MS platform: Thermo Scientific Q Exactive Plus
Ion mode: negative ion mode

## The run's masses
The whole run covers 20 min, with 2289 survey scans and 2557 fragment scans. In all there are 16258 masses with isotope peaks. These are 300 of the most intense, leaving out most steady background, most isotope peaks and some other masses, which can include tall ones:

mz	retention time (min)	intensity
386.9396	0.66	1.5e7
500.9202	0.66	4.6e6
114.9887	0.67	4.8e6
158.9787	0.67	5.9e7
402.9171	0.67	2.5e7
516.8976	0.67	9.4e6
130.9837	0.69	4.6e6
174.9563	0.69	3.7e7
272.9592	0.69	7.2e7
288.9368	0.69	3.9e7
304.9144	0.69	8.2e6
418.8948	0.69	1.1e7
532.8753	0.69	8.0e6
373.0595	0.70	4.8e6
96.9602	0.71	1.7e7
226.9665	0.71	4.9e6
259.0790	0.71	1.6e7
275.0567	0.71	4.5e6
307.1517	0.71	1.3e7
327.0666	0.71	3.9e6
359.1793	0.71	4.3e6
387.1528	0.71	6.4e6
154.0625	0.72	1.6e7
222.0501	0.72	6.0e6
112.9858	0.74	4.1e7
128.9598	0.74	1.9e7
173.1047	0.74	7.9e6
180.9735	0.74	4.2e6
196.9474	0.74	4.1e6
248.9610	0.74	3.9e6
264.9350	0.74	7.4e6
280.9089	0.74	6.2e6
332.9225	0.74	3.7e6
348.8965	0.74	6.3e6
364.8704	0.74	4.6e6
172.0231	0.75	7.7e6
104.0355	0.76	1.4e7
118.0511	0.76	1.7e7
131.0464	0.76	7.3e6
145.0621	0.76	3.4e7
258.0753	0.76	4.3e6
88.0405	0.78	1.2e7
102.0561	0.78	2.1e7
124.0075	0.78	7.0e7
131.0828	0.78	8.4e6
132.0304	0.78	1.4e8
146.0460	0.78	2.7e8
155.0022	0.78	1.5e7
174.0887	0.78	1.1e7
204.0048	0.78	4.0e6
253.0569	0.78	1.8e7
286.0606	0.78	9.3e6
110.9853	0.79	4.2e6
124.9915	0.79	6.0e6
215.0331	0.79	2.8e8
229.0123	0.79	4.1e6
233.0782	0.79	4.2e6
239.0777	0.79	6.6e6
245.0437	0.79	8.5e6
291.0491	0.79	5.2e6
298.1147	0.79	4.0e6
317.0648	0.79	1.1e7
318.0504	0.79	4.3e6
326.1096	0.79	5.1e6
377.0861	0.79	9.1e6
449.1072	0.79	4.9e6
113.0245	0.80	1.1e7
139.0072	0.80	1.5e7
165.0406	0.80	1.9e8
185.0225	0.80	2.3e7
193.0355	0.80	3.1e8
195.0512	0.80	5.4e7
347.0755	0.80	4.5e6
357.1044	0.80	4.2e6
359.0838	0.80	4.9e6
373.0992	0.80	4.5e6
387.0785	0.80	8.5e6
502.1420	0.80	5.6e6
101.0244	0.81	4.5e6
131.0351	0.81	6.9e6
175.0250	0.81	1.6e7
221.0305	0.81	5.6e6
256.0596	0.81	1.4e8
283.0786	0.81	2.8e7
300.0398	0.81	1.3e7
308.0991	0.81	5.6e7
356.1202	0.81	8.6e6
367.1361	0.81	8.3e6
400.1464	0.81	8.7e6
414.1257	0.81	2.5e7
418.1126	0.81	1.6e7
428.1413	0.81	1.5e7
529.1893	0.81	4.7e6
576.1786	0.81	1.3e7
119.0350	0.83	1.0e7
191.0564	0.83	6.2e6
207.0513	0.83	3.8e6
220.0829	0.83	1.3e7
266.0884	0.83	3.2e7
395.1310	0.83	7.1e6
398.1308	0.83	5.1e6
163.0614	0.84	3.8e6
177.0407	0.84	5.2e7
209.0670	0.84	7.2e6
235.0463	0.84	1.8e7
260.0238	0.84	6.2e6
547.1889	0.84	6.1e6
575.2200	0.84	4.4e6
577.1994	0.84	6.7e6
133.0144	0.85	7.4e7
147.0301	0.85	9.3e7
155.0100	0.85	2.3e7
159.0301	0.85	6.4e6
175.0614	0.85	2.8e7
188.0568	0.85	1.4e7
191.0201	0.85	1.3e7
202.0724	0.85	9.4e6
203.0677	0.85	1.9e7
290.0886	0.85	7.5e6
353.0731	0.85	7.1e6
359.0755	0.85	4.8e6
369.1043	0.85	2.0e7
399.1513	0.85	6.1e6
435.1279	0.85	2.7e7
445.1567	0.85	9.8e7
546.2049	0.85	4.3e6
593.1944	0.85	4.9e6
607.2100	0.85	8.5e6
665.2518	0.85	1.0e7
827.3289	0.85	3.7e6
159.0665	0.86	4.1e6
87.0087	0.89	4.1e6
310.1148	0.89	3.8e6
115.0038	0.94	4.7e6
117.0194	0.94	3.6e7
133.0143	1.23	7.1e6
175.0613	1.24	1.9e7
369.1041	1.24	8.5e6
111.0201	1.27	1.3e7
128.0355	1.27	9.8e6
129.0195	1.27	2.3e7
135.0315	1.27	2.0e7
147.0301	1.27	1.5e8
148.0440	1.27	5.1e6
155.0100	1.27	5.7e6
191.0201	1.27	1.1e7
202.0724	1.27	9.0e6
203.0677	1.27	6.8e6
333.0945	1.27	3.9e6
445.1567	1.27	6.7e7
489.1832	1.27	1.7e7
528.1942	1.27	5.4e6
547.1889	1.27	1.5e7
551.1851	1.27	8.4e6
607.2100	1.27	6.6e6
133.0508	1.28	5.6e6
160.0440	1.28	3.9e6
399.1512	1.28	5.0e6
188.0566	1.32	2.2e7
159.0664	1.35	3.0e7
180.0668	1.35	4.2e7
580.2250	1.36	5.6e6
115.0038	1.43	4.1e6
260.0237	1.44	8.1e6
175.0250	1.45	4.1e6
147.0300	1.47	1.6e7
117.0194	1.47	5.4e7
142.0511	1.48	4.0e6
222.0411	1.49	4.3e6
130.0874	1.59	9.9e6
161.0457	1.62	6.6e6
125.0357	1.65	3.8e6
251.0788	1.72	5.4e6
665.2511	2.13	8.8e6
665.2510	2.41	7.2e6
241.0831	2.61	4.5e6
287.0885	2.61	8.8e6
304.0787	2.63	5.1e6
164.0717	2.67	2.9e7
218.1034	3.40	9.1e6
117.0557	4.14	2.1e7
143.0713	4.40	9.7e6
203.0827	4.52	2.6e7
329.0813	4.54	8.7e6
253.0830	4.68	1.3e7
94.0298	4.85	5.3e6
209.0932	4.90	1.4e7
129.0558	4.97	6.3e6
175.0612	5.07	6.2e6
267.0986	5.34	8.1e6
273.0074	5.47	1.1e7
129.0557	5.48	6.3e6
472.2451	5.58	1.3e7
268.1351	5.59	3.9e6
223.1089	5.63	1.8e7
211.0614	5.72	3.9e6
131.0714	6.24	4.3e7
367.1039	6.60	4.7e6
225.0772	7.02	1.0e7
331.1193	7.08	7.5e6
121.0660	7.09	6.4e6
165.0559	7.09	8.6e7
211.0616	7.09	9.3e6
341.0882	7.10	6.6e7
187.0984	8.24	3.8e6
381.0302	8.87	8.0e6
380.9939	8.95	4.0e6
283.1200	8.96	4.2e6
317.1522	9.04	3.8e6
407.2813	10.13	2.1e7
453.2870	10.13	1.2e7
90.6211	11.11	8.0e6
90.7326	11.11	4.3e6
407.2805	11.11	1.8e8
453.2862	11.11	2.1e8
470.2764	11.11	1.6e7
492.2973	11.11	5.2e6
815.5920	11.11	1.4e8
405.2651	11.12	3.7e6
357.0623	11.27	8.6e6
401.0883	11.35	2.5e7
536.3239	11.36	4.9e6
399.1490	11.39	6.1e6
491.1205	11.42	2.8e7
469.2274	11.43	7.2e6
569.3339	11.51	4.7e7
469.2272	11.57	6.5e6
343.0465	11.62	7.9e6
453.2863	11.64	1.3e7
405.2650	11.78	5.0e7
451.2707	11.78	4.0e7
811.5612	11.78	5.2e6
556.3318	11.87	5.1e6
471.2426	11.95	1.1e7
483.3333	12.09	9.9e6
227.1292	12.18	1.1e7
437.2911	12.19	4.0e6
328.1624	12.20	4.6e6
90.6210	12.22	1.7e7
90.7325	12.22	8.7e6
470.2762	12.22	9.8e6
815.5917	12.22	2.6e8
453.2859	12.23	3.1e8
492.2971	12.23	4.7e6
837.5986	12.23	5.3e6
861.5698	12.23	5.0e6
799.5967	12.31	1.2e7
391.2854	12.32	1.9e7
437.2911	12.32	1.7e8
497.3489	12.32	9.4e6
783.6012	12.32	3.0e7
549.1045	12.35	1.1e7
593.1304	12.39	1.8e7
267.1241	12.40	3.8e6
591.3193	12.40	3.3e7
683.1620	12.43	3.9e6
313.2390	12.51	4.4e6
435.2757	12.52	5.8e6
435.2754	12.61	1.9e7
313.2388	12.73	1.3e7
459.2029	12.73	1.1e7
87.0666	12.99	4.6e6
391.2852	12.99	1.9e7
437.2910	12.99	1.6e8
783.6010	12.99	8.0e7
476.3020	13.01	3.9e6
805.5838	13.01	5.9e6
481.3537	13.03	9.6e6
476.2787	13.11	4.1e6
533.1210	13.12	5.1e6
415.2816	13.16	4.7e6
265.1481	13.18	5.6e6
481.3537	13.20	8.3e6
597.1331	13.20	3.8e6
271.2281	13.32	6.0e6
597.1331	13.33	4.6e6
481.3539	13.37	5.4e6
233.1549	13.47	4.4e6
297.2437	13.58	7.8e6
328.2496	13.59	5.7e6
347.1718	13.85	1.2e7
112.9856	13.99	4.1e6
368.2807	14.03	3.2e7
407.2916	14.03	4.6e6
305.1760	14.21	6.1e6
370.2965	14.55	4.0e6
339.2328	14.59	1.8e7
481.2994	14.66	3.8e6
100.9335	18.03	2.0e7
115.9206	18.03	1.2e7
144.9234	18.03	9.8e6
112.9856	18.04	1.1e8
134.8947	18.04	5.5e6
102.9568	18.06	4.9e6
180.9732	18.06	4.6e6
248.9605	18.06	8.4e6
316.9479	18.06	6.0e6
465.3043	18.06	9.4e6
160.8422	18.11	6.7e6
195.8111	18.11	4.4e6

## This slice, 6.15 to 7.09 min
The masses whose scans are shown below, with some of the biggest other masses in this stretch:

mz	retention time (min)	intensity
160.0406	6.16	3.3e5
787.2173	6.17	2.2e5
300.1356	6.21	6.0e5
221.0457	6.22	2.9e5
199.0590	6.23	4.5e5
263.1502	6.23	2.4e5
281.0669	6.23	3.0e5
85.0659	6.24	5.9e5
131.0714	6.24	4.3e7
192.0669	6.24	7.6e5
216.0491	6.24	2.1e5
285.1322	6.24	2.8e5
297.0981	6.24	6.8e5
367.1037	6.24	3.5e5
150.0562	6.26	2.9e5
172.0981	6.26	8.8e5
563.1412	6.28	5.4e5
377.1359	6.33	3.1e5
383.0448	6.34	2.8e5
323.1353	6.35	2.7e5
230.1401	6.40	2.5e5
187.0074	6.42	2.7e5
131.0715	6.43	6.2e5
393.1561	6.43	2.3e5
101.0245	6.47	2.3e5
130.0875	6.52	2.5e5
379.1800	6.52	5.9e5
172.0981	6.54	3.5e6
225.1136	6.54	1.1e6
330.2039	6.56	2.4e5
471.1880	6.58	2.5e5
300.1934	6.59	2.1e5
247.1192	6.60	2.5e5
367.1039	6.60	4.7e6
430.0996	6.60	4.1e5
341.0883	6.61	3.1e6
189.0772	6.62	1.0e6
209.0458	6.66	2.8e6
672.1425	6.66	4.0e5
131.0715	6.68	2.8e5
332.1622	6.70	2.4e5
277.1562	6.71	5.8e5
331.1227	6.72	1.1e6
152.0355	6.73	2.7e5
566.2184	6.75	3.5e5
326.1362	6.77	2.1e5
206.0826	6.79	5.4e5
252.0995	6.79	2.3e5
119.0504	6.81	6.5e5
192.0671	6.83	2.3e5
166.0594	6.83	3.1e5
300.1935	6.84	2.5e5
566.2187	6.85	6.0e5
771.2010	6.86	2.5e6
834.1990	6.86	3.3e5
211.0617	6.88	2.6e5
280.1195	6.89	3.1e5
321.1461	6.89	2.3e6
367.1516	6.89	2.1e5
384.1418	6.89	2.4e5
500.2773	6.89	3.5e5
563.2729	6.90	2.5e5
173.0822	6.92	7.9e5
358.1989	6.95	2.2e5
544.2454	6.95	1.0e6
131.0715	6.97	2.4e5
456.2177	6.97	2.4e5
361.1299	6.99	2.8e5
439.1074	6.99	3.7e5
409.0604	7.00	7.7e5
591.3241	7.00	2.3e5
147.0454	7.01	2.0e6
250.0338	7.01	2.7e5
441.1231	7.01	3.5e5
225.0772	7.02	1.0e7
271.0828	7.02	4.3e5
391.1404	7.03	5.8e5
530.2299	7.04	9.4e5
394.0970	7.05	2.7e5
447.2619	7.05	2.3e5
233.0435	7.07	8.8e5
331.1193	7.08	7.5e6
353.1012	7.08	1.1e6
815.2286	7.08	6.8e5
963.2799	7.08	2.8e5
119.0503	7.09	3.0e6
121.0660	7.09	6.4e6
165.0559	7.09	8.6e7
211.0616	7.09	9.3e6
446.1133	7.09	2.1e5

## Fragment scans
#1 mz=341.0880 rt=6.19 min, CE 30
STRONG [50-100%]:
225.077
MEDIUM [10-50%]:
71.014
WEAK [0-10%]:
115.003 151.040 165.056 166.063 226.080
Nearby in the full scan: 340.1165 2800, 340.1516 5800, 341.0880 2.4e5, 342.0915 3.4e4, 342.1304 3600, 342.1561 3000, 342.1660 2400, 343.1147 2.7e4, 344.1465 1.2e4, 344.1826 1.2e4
Ion C15H17O9-, likely [M-H]- of C15H18O9; structure open.
Structure candidates for C15H18O9 [M-H]-, most likely first:
- COc1cc(CCC(=O)OC(CC(=O)O)C(=O)O)cc(OC)c1O (in silico), p=21%
- not listed, p=79%
Assigned peaks:
- m/z 71.014 C3H3O2-
- m/z 115.003 C4H3O4-
- m/z 151.040 C8H7O3-
- m/z 165.056 C9H9O3-
- m/z 225.077 C11H13O5-

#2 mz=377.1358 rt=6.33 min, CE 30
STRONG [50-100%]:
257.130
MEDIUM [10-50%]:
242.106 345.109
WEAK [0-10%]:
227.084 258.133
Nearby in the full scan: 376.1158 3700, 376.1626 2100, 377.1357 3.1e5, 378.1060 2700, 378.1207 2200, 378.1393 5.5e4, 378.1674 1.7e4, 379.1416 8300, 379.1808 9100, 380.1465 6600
Ion formula probably C18H21N2O7-.
Assigned peaks:
- m/z 227.084 C13H11N2O2-
- m/z 242.106 C14H14N2O2-•
- m/z 257.130 C15H17N2O2-
- m/z 345.109 C17H17N2O6- (loss of CH4O)

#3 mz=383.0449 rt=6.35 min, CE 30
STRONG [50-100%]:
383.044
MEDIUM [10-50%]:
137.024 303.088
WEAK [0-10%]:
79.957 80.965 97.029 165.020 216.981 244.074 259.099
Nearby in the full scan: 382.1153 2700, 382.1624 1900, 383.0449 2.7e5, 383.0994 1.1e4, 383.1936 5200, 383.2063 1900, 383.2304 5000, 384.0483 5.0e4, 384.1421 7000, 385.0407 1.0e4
[M-H]- of C16H16O9S; a weak lead is 3'-Methylepicatechin-4'-sulfate, COc1cc(C2Oc3cc(O)cc(O)c3CC2O)ccc1OS(=O)(=O)O or something close to it. Class: Flavonoids.
Assigned peaks:
- m/z 80.965 HO3S-
- m/z 97.029 C5H5O2-
- m/z 137.024 C7H5O3-
- m/z 165.020 C8H5O4-
- m/z 216.981 C7H5O6S-
- m/z 244.074 C14H12O4-•
- m/z 303.088 C16H15O6- (loss of SO3)
- m/z 383.044 C16H15O9S- (precursor)

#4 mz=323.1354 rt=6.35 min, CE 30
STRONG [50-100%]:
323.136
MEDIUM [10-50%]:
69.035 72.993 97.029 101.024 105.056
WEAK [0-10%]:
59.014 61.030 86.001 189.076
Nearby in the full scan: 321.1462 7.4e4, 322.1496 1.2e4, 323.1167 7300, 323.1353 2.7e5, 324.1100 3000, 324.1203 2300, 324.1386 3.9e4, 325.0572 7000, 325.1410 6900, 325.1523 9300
The ion is C13H23O9-.
Assigned peaks:
- m/z 59.014 C2H3O2-
- m/z 61.030 C2H5O2-
- m/z 69.035 C4H5O-
- m/z 72.993 C2HO3-
- m/z 97.029 C5H5O2-
- m/z 101.024 C4H5O3-
- m/z 105.056 C4H9O3-
- m/z 189.076 C8H13O5-
- m/z 323.136 C13H23O9- (precursor)

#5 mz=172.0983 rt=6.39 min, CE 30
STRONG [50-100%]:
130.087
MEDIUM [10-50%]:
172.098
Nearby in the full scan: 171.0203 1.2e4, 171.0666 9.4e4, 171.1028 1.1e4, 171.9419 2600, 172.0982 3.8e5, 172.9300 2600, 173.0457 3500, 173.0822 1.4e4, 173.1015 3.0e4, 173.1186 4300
[M-H]- of C8H15NO3; a weak lead is N-acetyl-l-leucine, CC(=O)NC(CC(C)C)C(=O)O or something close to it. Class: Carboxylic acids and derivatives.
Assigned peaks:
- m/z 130.087 C6H12NO2- (loss of C2H2O)
- m/z 172.098 C8H14NO3- (precursor)

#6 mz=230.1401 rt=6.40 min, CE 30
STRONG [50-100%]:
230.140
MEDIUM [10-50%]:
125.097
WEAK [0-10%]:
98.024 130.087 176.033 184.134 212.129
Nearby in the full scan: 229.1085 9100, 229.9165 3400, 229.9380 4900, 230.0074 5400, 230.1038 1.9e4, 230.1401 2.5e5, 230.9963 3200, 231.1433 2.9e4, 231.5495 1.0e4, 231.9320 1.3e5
The ion is C11H20NO4-.
Assigned peaks:
- m/z 98.024 C4H4NO2-
- m/z 125.097 C8H13O-
- m/z 130.087 C6H12NO2-
- m/z 184.134 C10H18NO2- (loss of CH2O2)
- m/z 212.129 C11H18NO3- (loss of H2O)
- m/z 230.140 C11H20NO4- (precursor)

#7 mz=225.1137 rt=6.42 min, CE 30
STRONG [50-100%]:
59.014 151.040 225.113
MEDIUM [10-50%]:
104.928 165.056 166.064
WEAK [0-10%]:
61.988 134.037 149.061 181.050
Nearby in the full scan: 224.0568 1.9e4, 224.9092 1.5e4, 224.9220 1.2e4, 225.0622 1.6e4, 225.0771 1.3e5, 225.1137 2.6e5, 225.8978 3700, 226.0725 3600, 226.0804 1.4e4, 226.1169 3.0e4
Ion C12H17O4-, likely [M-H]- of C12H18O4; structure open.
Assigned peaks:
- m/z 59.014 C2H3O2-
- m/z 149.061 C9H9O2- (loss of C3H8O2)
- m/z 151.040 C8H7O3- (loss of C4H10O)
- m/z 165.056 C9H9O3- (loss of C3H8O)
- m/z 166.064 C9H10O3-•
- m/z 181.050 C9H9O4- (loss of C3H8)
- m/z 225.113 C12H17O4- (precursor)

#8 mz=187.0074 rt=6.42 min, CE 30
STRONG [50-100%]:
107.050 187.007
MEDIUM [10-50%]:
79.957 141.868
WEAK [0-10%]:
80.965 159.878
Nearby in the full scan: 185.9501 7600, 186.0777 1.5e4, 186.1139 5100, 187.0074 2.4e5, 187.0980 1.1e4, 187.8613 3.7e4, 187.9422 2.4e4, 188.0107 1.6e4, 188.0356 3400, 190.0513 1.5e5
[M-H]- of C7H8O4S, probably p-Cresol sulfate, Cc1ccc(OS(=O)(=O)O)cc1. Class: Organic sulfuric acids and derivatives.
Structure candidates for C7H8O4S [M-H]-, most likely first:
- p-Cresol sulfate, Cc1ccc(OS(=O)(=O)O)cc1, p=73%
- o-cresol sulfate, Cc1ccccc1OS(=O)(=O)O, p=5%
- not listed, p=22%
Assigned peaks:
- m/z 80.965 HO3S-
- m/z 107.050 C7H7O- (*Oc1ccc(C)cc1)
- m/z 187.007 C7H7O4S- (precursor)

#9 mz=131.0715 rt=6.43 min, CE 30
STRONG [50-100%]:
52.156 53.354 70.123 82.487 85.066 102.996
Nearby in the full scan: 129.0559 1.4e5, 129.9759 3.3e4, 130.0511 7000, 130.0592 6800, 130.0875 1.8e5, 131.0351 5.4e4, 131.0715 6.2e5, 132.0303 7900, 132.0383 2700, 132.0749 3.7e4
The ion is C6H11O3-. Another ion of the same compound would help confirm this. Some main peaks are unassigned, so the spectrum may be mixed.

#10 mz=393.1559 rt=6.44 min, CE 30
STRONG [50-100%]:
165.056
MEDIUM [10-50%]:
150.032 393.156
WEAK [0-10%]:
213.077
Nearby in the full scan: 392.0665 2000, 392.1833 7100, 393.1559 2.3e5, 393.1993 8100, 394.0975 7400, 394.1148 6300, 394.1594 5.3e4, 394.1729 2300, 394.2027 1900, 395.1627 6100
Ion C20H25O8-, likely [M-H]- of C20H26O8; structure open.
Assigned peaks:
- m/z 150.032 C8H6O3-•
- m/z 165.056 C9H9O3-
- m/z 213.077 C10H13O5-
- m/z 393.156 C20H25O8- (precursor)

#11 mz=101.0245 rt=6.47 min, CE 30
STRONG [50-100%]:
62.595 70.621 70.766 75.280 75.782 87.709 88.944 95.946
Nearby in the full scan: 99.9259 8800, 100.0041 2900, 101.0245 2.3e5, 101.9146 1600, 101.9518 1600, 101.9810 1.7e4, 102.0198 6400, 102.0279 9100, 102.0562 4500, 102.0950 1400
Ion formula probably C4H5O3-. A better scan would help confirm this. Some main peaks are unassigned, so the spectrum may be mixed.

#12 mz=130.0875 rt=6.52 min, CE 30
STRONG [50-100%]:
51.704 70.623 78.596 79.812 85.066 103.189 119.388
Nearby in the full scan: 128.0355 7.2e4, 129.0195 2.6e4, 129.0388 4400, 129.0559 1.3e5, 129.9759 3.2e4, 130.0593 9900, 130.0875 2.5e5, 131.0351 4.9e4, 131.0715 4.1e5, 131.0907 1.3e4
The ion is C6H12NO2-. A better scan would help confirm this. Some main peaks are unassigned, so the spectrum may be mixed.

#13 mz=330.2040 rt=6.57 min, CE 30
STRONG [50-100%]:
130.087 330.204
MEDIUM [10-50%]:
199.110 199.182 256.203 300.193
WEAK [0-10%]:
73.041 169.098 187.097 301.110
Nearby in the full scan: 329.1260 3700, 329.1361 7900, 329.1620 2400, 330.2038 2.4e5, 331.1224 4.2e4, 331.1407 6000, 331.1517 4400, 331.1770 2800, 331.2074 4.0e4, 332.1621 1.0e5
Ion C15H28N3O5-, likely [M-H]- of C15H29N3O5; structure open. Class: Carboxylic acids and derivatives.
Structure candidates for C15H29N3O5 [M-H]-, most likely first:
- Ser-Leu-Leu, CC(C)CC(NC(=O)C(CC(C)C)NC(=O)C(N)CO)C(=O)O, p=6%
- Ser-Ile-Leu, CCC(C)C(NC(=O)C(N)CO)C(=O)NC(CC(C)C)C(=O)O, p=5%
- Ser-Ile-Ile, CCC(C)C(NC(=O)C(NC(=O)C(N)CO)C(C)CC)C(=O)O, p=4%
- Ser-Leu-Ile, CCC(C)C(NC(=O)C(CC(C)C)NC(=O)C(N)CO)C(=O)O, p=4%
- not listed, p=81%
Assigned peaks:
- m/z 73.041 C2H5N2O-
- m/z 130.087 C6H12NO2-
- m/z 169.098 C8H13N2O2-
- m/z 187.097 C9H15O4-
- m/z 199.110 C9H15N2O3-
- m/z 199.182 C11H23N2O-
- m/z 256.203 C13H26N3O2- (loss of C2H2O3)
- m/z 300.193 C14H26N3O4- (loss of CH2O)
- m/z 330.204 C15H28N3O5- (precursor)

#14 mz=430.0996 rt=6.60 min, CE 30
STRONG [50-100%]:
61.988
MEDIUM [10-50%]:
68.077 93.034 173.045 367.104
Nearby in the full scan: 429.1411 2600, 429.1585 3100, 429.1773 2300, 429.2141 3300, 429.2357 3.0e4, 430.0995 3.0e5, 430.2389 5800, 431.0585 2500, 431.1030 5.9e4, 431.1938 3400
Formula only (level 4): ion C17H20NO12-; adduct uncertain.
Assigned peaks:
- m/z 93.034 C6H5O-
- m/z 173.045 C7H9O5-

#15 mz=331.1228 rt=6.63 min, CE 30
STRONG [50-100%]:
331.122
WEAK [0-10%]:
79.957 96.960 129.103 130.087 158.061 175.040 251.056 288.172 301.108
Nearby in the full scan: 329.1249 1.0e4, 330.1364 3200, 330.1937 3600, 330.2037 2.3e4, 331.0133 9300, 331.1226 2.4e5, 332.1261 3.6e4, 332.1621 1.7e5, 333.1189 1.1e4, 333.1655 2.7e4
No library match. Formula candidates: C17H20N2O3P-, score 0.22.

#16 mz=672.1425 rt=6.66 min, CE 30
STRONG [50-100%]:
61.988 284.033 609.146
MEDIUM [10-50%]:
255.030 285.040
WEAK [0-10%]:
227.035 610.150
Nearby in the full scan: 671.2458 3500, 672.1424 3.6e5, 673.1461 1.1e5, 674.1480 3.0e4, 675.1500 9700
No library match. Formula candidates: C38H27NO9P-, score 0.37.

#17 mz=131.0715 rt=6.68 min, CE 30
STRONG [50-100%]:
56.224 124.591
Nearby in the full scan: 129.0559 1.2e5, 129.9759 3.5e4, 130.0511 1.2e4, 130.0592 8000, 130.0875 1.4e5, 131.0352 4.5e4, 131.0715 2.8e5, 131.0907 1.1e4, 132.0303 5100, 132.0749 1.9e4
The ion is C6H11O3-. A better scan would help confirm this. Some main peaks are unassigned, so the spectrum may be mixed.

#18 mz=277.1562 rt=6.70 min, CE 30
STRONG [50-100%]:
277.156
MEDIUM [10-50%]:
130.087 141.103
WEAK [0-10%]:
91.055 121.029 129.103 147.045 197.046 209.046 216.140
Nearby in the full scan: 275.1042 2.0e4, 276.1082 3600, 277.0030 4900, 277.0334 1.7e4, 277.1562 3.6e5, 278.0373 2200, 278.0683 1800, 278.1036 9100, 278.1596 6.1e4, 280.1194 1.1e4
[M-H]- of C15H22N2O3; a weak lead is H-Phe-Leu-OH, CC(C)CC(NC(=O)C(N)Cc1ccccc1)C(=O)O or something close to it. Class: Carboxylic acids and derivatives.
Structure candidates for C15H22N2O3 [M-H]-, most likely first:
- H-Phe-Leu-OH, CC(C)CC(NC(=O)C(N)Cc1ccccc1)C(=O)O, p=13%
- Phenylalanylisoleucine, CCC(C)C(NC(=O)C(N)Cc1ccccc1)C(=O)O, p=12%
- not listed, p=75%
Assigned peaks:
- m/z 91.055 C7H7-
- m/z 121.029 C7H5O2-
- m/z 129.103 C6H13N2O-
- m/z 130.087 C6H12NO2-
- m/z 141.103 C7H13N2O-
- m/z 147.045 C9H7O2-
- m/z 216.140 C14H18NO- (loss of CH3NO2)
- m/z 277.156 C15H21N2O3- (precursor)

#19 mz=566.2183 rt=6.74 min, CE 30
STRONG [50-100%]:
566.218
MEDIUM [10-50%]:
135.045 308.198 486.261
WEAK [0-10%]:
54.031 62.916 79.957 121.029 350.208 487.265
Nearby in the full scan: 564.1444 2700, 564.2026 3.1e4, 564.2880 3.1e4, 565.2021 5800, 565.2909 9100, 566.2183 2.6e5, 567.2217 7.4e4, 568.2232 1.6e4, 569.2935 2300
Ion C26H36N3O9S-, likely [M-H]- of C26H37N3O9S; structure open.
Assigned peaks:
- m/z 121.029 C7H5O2-
- m/z 135.045 C8H7O2-
- m/z 308.198 C16H26N3O3-
- m/z 350.208 C18H28N3O4-
- m/z 486.261 C26H36N3O6- (loss of SO3)
- m/z 566.218 C26H36N3O9S- (precursor)

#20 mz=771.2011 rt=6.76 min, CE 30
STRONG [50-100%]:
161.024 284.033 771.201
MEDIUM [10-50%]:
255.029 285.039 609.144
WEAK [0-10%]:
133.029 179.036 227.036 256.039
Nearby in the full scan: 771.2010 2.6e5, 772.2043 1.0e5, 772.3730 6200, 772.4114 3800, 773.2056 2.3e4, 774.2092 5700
Ion C33H39O21-, likely [M-H]- of C33H40O21; structure open. Class: Flavonoids.
Structure candidates for C33H40O21 [M-H]-, most likely first:
- Kaempferol 3-sophorotrioside, O=c1c(OC2OC(CO)C(O)C(O)C2OC2OC(CO)C(O)C(O)C2OC2OC(CO)C(O)C(O)C2O)c(-c2ccc(O)cc2)oc2cc(O)cc(O)c12, p=16%
- not listed, p=84%
Assigned peaks:
- m/z 133.029 C8H5O2-
- m/z 161.024 C9H5O3-
- m/z 179.036 C9H7O4-
- m/z 227.036 C13H7O4-
- m/z 284.033 C15H8O6-•
- m/z 285.039 C15H9O6-
- m/z 609.144 C27H29O16-
- m/z 771.201 C33H39O21- (precursor)

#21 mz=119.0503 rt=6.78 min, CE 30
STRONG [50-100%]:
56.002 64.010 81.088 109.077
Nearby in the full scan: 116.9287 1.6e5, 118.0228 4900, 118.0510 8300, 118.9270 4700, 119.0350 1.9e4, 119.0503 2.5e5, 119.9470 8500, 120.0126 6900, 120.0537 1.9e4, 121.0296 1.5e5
Ion formula probably C8H7O-. Some main peaks are unassigned, so the spectrum may be mixed.

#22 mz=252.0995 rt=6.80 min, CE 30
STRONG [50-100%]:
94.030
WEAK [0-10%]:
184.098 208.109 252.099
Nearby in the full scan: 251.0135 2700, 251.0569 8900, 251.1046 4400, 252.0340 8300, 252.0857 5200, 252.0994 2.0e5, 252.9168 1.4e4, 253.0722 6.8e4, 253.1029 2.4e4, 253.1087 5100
Ion C11H14N3O4-, likely [M-H]- of C11H15N3O4; structure open.
Assigned peaks:
- m/z 94.030 C5H4NO-
- m/z 184.098 C9H14NO3- (loss of C2N2O)
- m/z 208.109 C10H14N3O2- (loss of CO2)
- m/z 252.099 C11H14N3O4- (precursor)

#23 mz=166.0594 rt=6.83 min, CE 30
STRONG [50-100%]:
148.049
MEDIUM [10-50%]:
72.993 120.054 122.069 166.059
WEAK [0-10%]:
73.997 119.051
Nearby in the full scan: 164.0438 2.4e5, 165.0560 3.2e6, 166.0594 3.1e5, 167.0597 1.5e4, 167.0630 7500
The ion is C9H9O3-. The selected precursor is its M+1 isotope peak.

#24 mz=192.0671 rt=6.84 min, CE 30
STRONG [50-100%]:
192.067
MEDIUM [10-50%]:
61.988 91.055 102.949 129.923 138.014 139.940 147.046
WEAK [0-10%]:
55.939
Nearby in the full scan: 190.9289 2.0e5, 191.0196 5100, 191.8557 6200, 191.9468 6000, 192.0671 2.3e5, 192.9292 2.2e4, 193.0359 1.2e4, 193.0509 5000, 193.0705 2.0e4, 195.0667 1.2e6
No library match. Formula candidates: C10H10NO3-, score 0.92. Assuming C10H10NO3-: fragment formulas: 147.046 C9H7O2-, 91.055 C7H7-. Neutral losses: CH3NO to 147.046.

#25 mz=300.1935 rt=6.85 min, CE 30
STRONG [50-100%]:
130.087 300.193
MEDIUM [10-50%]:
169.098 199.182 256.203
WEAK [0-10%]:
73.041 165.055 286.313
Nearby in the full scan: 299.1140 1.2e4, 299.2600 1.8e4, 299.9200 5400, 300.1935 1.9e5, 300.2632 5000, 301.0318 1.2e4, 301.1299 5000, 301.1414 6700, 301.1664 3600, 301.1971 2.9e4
The ion is C14H26N3O4-.
Assigned peaks:
- m/z 73.041 C2H5N2O-
- m/z 130.087 C6H12NO2-
- m/z 165.055 C9H9O3-
- m/z 169.098 C8H13N2O2-
- m/z 199.182 C11H23N2O-
- m/z 256.203 C13H26N3O2- (loss of CO2)
- m/z 300.193 C14H26N3O4- (precursor)

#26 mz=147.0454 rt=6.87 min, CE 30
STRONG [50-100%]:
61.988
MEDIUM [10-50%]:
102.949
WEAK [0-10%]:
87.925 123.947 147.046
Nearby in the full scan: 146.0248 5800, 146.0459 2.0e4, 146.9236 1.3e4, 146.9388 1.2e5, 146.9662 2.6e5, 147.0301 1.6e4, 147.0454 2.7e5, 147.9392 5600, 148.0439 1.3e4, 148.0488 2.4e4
Ion formula probably C9H7O2-. Some main peaks are unassigned, so the spectrum may be mixed. The spectrum may be mixed.

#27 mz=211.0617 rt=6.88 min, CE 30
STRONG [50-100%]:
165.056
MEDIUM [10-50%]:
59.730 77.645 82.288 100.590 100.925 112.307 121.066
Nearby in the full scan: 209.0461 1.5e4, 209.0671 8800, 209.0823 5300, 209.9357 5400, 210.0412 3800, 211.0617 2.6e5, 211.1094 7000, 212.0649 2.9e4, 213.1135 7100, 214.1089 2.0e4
The ion is C10H11O5-.
Assigned peaks:
- m/z 121.066 C8H9O- (loss of C2H2O4)
- m/z 165.056 C9H9O3- (loss of CH2O2)

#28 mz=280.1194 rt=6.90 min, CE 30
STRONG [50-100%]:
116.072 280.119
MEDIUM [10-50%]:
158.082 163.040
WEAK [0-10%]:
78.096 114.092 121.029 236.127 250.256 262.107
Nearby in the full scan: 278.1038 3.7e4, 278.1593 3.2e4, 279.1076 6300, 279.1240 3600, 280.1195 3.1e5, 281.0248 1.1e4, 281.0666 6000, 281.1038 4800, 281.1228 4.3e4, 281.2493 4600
The ion is C14H18NO5-. Class: Carboxylic acids and derivatives.
Assigned peaks:
- m/z 114.092 C6H12NO-
- m/z 116.072 C5H10NO2-
- m/z 121.029 C7H5O2-
- m/z 158.082 C7H12NO3-
- m/z 163.040 C9H7O3-
- m/z 280.119 C14H18NO5- (precursor)

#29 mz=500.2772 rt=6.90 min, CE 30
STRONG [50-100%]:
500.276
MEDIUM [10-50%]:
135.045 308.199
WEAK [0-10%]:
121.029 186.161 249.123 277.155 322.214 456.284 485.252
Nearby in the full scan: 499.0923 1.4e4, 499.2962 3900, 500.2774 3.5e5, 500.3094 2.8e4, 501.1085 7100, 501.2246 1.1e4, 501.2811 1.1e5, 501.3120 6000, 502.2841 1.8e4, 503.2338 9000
Ion C27H38N3O6-, likely [M-H]- of C27H39N3O6; structure open. Class: Phenols.
Structure candidates for C27H39N3O6 [M-H]-, most likely first:
- COc1ccc(CCC(=O)NCCCCNCCCNC(=O)CCc2ccc(OC)c(O)c2)cc1O (in silico), p=7%
- COc1cc(CCC(=O)NCCCCNCCCNC(=O)CCc2ccc(O)c(OC)c2)ccc1O (in silico), p=7%
- not listed, p=86%
Assigned peaks:
- m/z 121.029 C7H5O2-
- m/z 135.045 C8H7O2-
- m/z 186.161 C9H20N3O-
- m/z 277.155 C15H21N2O3-
- m/z 308.199 C16H26N3O3-
- m/z 322.214 C17H28N3O3-
- m/z 500.276 C27H38N3O6- (precursor)

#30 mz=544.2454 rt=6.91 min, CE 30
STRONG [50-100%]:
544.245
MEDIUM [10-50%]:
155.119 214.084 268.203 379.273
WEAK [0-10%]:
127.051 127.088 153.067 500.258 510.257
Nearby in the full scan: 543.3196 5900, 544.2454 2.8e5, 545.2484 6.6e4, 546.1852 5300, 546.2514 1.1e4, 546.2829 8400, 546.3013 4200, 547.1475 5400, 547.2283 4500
Ion C23H38N5O8S-, likely [M-H]- of C23H39N5O8S; structure open.
Assigned peaks:
- m/z 127.051 C5H7N2O2-
- m/z 127.088 C6H11N2O-
- m/z 153.067 C7H9N2O2-
- m/z 155.119 C8H15N2O-
- m/z 214.084 C8H12N3O4-
- m/z 268.203 C14H26N3O2-
- m/z 510.257 C23H36N5O8- (loss of H2S)
- m/z 544.245 C23H38N5O8S- (precursor)

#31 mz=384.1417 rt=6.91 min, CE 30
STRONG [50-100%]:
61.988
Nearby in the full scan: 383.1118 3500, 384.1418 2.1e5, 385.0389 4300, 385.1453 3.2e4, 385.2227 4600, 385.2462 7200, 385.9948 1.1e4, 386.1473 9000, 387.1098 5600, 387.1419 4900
Ion formula probably C16H22N3O8-. A better scan would help confirm this.

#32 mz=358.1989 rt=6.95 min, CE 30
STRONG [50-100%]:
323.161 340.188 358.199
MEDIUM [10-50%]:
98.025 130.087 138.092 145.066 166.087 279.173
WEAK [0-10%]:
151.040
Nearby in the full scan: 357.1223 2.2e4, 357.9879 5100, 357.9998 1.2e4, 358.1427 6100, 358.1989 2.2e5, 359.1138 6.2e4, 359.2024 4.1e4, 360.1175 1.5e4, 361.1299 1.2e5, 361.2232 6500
[M-H]- of C16H29N3O6; a weak lead is Asp-Ile-Leu, CCC(C)C(NC(=O)C(N)CC(=O)O)C(=O)NC(CC(C)C)C(=O)O or something close to it. Class: Polypeptides.
Structure candidates for C16H29N3O6 [M-H]-, most likely first:
- Asp-Ile-Leu, CCC(C)C(NC(=O)C(N)CC(=O)O)C(=O)NC(CC(C)C)C(=O)O, p=8%
- Asp-Ile-Ile, CCC(C)C(NC(=O)C(NC(=O)C(N)CC(=O)O)C(C)CC)C(=O)O, p=6%
- Asp-Leu-Ile, CCC(C)C(NC(=O)C(CC(C)C)NC(=O)C(N)CC(=O)O)C(=O)O, p=6%
- not listed, p=80%
Assigned peaks:
- m/z 98.025 C4H4NO2-
- m/z 130.087 C6H12NO2-
- m/z 138.092 C8H12NO-
- m/z 145.066 C10H9O-
- m/z 151.040 C8H7O3-
- m/z 166.087 C9H12NO2-
- m/z 323.161 C16H23N2O5- (loss of H2O + NH3)
- m/z 340.188 C16H26N3O5- (loss of H2O)
- m/z 358.199 C16H28N3O6- (precursor)

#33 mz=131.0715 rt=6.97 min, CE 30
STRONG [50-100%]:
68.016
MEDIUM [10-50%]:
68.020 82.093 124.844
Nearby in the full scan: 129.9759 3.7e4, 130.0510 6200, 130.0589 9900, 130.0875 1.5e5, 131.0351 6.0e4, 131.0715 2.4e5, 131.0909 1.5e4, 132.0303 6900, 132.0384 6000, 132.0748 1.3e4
The ion is C6H11O3-. Some main peaks are unassigned, so the spectrum may be mixed.

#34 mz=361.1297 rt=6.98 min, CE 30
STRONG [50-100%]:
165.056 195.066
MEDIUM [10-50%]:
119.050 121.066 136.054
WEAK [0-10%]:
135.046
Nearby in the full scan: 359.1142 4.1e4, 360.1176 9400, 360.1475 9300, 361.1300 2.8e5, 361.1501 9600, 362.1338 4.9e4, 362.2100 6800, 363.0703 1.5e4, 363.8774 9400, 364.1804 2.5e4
The ion is C19H21O7-.
Assigned peaks:
- m/z 119.050 C8H7O-
- m/z 121.066 C8H9O-
- m/z 135.046 C8H7O2-
- m/z 136.054 C8H8O2-•
- m/z 165.056 C9H9O3-
- m/z 195.066 C10H11O4-

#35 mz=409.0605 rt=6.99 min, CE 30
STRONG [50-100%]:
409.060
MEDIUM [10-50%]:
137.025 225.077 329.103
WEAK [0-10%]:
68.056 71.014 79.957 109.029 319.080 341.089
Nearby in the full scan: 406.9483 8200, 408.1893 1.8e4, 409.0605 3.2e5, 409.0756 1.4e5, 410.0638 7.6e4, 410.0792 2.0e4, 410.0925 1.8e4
Ion C18H17O9S-, likely [M-H]- of C18H18O9S; structure open.
Structure candidates for C18H18O9S [M-H]-, most likely first:
- O=S(=O)(O)Oc1cc(C2OCC3C(c4ccc(O)c(O)c4)OCC23)ccc1O (in silico), p=5%
- O=S(=O)(O)Oc1ccc(C2OCC3C(c4ccc(O)c(O)c4)OCC23)cc1O (in silico), p=5%
- not listed, p=90%
Assigned peaks:
- m/z 71.014 C3H3O2-
- m/z 109.029 C6H5O2-
- m/z 137.025 C7H5O3-
- m/z 225.077 C11H13O5-
- m/z 329.103 C18H17O6- (loss of SO3)
- m/z 409.060 C18H17O9S- (precursor)

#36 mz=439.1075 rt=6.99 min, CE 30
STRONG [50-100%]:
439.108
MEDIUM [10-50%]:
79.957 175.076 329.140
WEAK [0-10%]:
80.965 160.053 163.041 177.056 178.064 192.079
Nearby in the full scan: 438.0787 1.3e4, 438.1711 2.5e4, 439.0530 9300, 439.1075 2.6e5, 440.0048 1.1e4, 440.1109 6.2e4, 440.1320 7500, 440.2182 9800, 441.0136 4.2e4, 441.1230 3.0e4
Ion C20H23O9S-; neutral C20H24O9S, RDBE 9; structure open.
Assigned peaks:
- m/z 80.965 HO3S-
- m/z 160.053 C10H8O2-•
- m/z 163.041 C9H7O3-
- m/z 175.076 C11H11O2-
- m/z 177.056 C10H9O3-
- m/z 178.064 C10H10O3-•
- m/z 329.140 C19H21O5-
- m/z 439.108 C20H23O9S- (precursor)

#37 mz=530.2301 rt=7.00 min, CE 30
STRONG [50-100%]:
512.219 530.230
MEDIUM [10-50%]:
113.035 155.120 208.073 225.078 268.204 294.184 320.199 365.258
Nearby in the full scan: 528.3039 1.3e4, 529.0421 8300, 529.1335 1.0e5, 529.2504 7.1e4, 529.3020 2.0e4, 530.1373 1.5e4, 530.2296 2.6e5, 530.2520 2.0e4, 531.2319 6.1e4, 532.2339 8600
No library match. No confident formula. Neutral losses: H2O to 512.219.

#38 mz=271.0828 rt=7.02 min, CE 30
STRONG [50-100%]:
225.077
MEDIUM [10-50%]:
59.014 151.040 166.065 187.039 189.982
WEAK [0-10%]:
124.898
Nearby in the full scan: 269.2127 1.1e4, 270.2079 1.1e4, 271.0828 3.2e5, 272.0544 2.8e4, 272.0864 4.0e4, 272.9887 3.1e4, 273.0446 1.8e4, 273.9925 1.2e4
The ion is C12H15O7-.
Assigned peaks:
- m/z 59.014 C2H3O2-
- m/z 151.040 C8H7O3-
- m/z 166.065 C9H10O3-•
- m/z 225.077 C11H13O5- (loss of CH2O2)

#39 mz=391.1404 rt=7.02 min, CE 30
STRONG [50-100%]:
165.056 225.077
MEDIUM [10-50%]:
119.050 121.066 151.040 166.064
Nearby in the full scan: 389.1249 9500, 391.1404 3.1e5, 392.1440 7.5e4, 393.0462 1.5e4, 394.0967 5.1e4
The ion is C20H23O8-.
Assigned peaks:
- m/z 119.050 C8H7O-
- m/z 121.066 C8H9O-
- m/z 151.040 C8H7O3-
- m/z 165.056 C9H9O3-
- m/z 166.064 C9H10O3-•
- m/z 225.077 C11H13O5-

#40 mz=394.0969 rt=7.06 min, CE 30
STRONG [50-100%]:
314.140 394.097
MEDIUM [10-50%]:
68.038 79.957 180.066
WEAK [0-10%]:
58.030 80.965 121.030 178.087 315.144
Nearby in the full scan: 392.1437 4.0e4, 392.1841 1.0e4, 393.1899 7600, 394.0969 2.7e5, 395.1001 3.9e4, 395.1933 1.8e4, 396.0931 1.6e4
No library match. Formula candidates: C18H20NO7S-, score 0.77. Top candidate: [M-H]- of C18H21NO7S. Assuming C18H20NO7S-: assigned product ions: 314.140 C18H20NO4-, 180.066 C9H10NO3-, 178.087 C10H12NO2-, 121.030 C7H5O2-, 80.965 HO3S-, 58.030 C2H4NO-. Neutral losses: SO3 to 314.140.

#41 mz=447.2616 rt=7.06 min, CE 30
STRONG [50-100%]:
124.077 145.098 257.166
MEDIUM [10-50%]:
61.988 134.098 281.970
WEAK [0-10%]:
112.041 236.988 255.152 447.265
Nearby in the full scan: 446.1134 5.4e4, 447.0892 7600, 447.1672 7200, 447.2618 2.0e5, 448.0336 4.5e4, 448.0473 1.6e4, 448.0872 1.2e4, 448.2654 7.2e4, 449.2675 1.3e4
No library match. Formula candidates: C23H35N4O5-, score 0.35.

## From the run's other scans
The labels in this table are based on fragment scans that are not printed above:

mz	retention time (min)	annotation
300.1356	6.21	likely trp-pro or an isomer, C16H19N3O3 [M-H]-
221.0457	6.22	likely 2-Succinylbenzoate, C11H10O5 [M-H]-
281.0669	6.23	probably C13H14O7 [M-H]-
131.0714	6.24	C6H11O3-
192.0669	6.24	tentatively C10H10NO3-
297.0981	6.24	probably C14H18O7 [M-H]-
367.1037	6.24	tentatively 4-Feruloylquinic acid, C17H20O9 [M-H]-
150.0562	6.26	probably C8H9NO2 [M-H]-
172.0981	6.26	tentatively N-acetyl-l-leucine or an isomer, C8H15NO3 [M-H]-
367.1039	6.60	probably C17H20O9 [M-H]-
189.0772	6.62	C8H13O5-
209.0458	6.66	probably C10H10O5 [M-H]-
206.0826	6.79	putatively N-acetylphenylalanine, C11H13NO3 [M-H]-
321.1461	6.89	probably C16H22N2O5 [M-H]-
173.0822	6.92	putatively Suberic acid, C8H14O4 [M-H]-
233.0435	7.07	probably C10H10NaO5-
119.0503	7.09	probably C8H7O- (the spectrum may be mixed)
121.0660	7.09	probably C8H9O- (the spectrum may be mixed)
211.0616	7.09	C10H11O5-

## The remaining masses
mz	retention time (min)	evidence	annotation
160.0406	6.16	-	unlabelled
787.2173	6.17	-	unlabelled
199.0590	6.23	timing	probably [M-H+HCOONa]- of the molecule that gives 131.0714 (C6H12O3)
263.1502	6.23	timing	probably [2M-H]- of the molecule that gives 131.0714 (C6H12O3)
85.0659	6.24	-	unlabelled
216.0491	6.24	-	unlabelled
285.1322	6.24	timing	probably [2M+Na-2H]- of the molecule that gives 131.0714 (C6H12O3)
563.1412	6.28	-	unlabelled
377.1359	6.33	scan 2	tentatively C18H21N2O7-
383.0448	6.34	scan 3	tentatively 3'-Methylepicatechin-4'-sulfate or an isomer, C16H16O9S [M-H]-
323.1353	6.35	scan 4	C13H23O9-
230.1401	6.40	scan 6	C11H20NO4-
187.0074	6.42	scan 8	likely p-Cresol sulfate, C7H8O4S [M-H]-
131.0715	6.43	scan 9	probably C6H11O3- (the spectrum may be mixed)
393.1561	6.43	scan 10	probably C20H26O8 [M-H]-
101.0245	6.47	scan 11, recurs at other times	tentatively C4H5O3- (the spectrum may be mixed) (perhaps background, or a peak's tail)
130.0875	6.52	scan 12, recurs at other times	probably C6H12NO2- (the spectrum may be mixed) (perhaps background, or a peak's tail)
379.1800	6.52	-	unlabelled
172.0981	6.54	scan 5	tentatively N-acetyl-l-leucine or an isomer, C8H15NO3 [M-H]-
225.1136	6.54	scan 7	probably C12H18O4 [M-H]-
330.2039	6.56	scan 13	probably C15H29N3O5 [M-H]-
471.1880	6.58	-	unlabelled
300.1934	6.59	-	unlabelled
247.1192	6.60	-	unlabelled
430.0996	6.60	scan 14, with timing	probably [M+NO3]- of the molecule that gives 367.1039 (C17H20O9)
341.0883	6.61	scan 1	probably C15H18O9 [M-H]-
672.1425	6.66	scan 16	unlabelled
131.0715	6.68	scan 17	probably C6H11O3- (the spectrum may be mixed)
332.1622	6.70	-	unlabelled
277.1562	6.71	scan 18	tentatively H-Phe-Leu-OH or an isomer, C15H22N2O3 [M-H]-
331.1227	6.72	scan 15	unlabelled
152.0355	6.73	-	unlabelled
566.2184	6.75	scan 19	probably C26H37N3O9S [M-H]-
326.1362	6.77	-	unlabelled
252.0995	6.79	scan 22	probably C11H15N3O4 [M-H]-
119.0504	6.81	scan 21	tentatively C8H7O- (the spectrum may be mixed)
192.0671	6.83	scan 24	unlabelled
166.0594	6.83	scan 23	perhaps an isotope peak of C9H9O3-
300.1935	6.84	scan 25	C14H26N3O4-
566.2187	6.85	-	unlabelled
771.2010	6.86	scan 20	probably C33H40O21 [M-H]-
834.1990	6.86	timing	probably [M+NO3]- of the molecule that gives 771.2010 (C33H40O21)
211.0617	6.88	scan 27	C10H11O5-
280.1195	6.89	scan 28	C14H18NO5-
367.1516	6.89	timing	probably [M+HCOO]- of the molecule that gives 321.1461 (C16H22N2O5)
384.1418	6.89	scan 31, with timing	probably [M+NO3]- of the molecule that gives 321.1461 (C16H22N2O5)
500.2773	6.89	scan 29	probably C27H39N3O6 [M-H]-
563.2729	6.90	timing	probably [M+NO3]- of the molecule that gives 500.2773 (C27H39N3O6)
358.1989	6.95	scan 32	tentatively Asp-Ile-Leu or an isomer, C16H29N3O6 [M-H]-
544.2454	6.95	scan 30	probably C23H39N5O8S [M-H]-
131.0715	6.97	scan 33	probably C6H11O3- (the spectrum may be mixed)
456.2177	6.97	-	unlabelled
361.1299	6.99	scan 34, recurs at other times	C19H21O7- (perhaps background, or a peak's tail)
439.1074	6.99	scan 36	C20H23O9S-
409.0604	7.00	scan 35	probably C18H18O9S [M-H]-
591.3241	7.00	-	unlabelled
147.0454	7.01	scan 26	tentatively C9H7O2- (the spectrum may be mixed)
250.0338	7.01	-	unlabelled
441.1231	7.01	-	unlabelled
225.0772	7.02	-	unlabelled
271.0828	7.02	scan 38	C12H15O7-
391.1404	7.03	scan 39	C20H23O8-
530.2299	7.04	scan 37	unlabelled
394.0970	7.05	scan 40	unlabelled
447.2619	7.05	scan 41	unlabelled
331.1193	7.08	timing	probably [2M-H]- of the molecule that gives 211.0616 (C9H10O3)
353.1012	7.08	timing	probably [2M+Na-2H]- of the molecule that gives 211.0616 (C9H10O3)
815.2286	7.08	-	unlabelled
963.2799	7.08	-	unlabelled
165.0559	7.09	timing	probably [M-H]- of the molecule that gives 211.0616 (C9H10O3)
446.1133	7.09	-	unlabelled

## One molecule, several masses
- At 6.24 min, 4 masses probably come from one molecule, C6H12O3: 131.0714 [M-H]-, 199.0590 [M-H+HCOONa]-, 263.1502 [2M-H]- and 285.1322 [2M+Na-2H]-.
- At 6.60 min, 2 masses probably come from one molecule, C17H20O9: 367.1039 [M-H]- and 430.0996 [M+NO3]-.
- At 6.86 min, 2 masses probably come from one molecule, C33H40O21: 771.2010 [M-H]- and 834.1990 [M+NO3]-.
- At 6.89 min, 2 masses probably come from one molecule, C27H39N3O6: 500.2773 [M-H]- and 563.2729 [M+NO3]-.
- At 6.89 min, 3 masses probably come from one molecule, C16H22N2O5: 321.1461 [M-H]-, 367.1516 [M+HCOO]- and 384.1418 [M+NO3]-.
- At 7.09 min, 4 masses probably come from one molecule, C9H10O3: 211.0616 [M+HCOO]-, 165.0559 [M-H]-, 331.1193 [2M-H]- and 353.1012 [2M+Na-2H]-.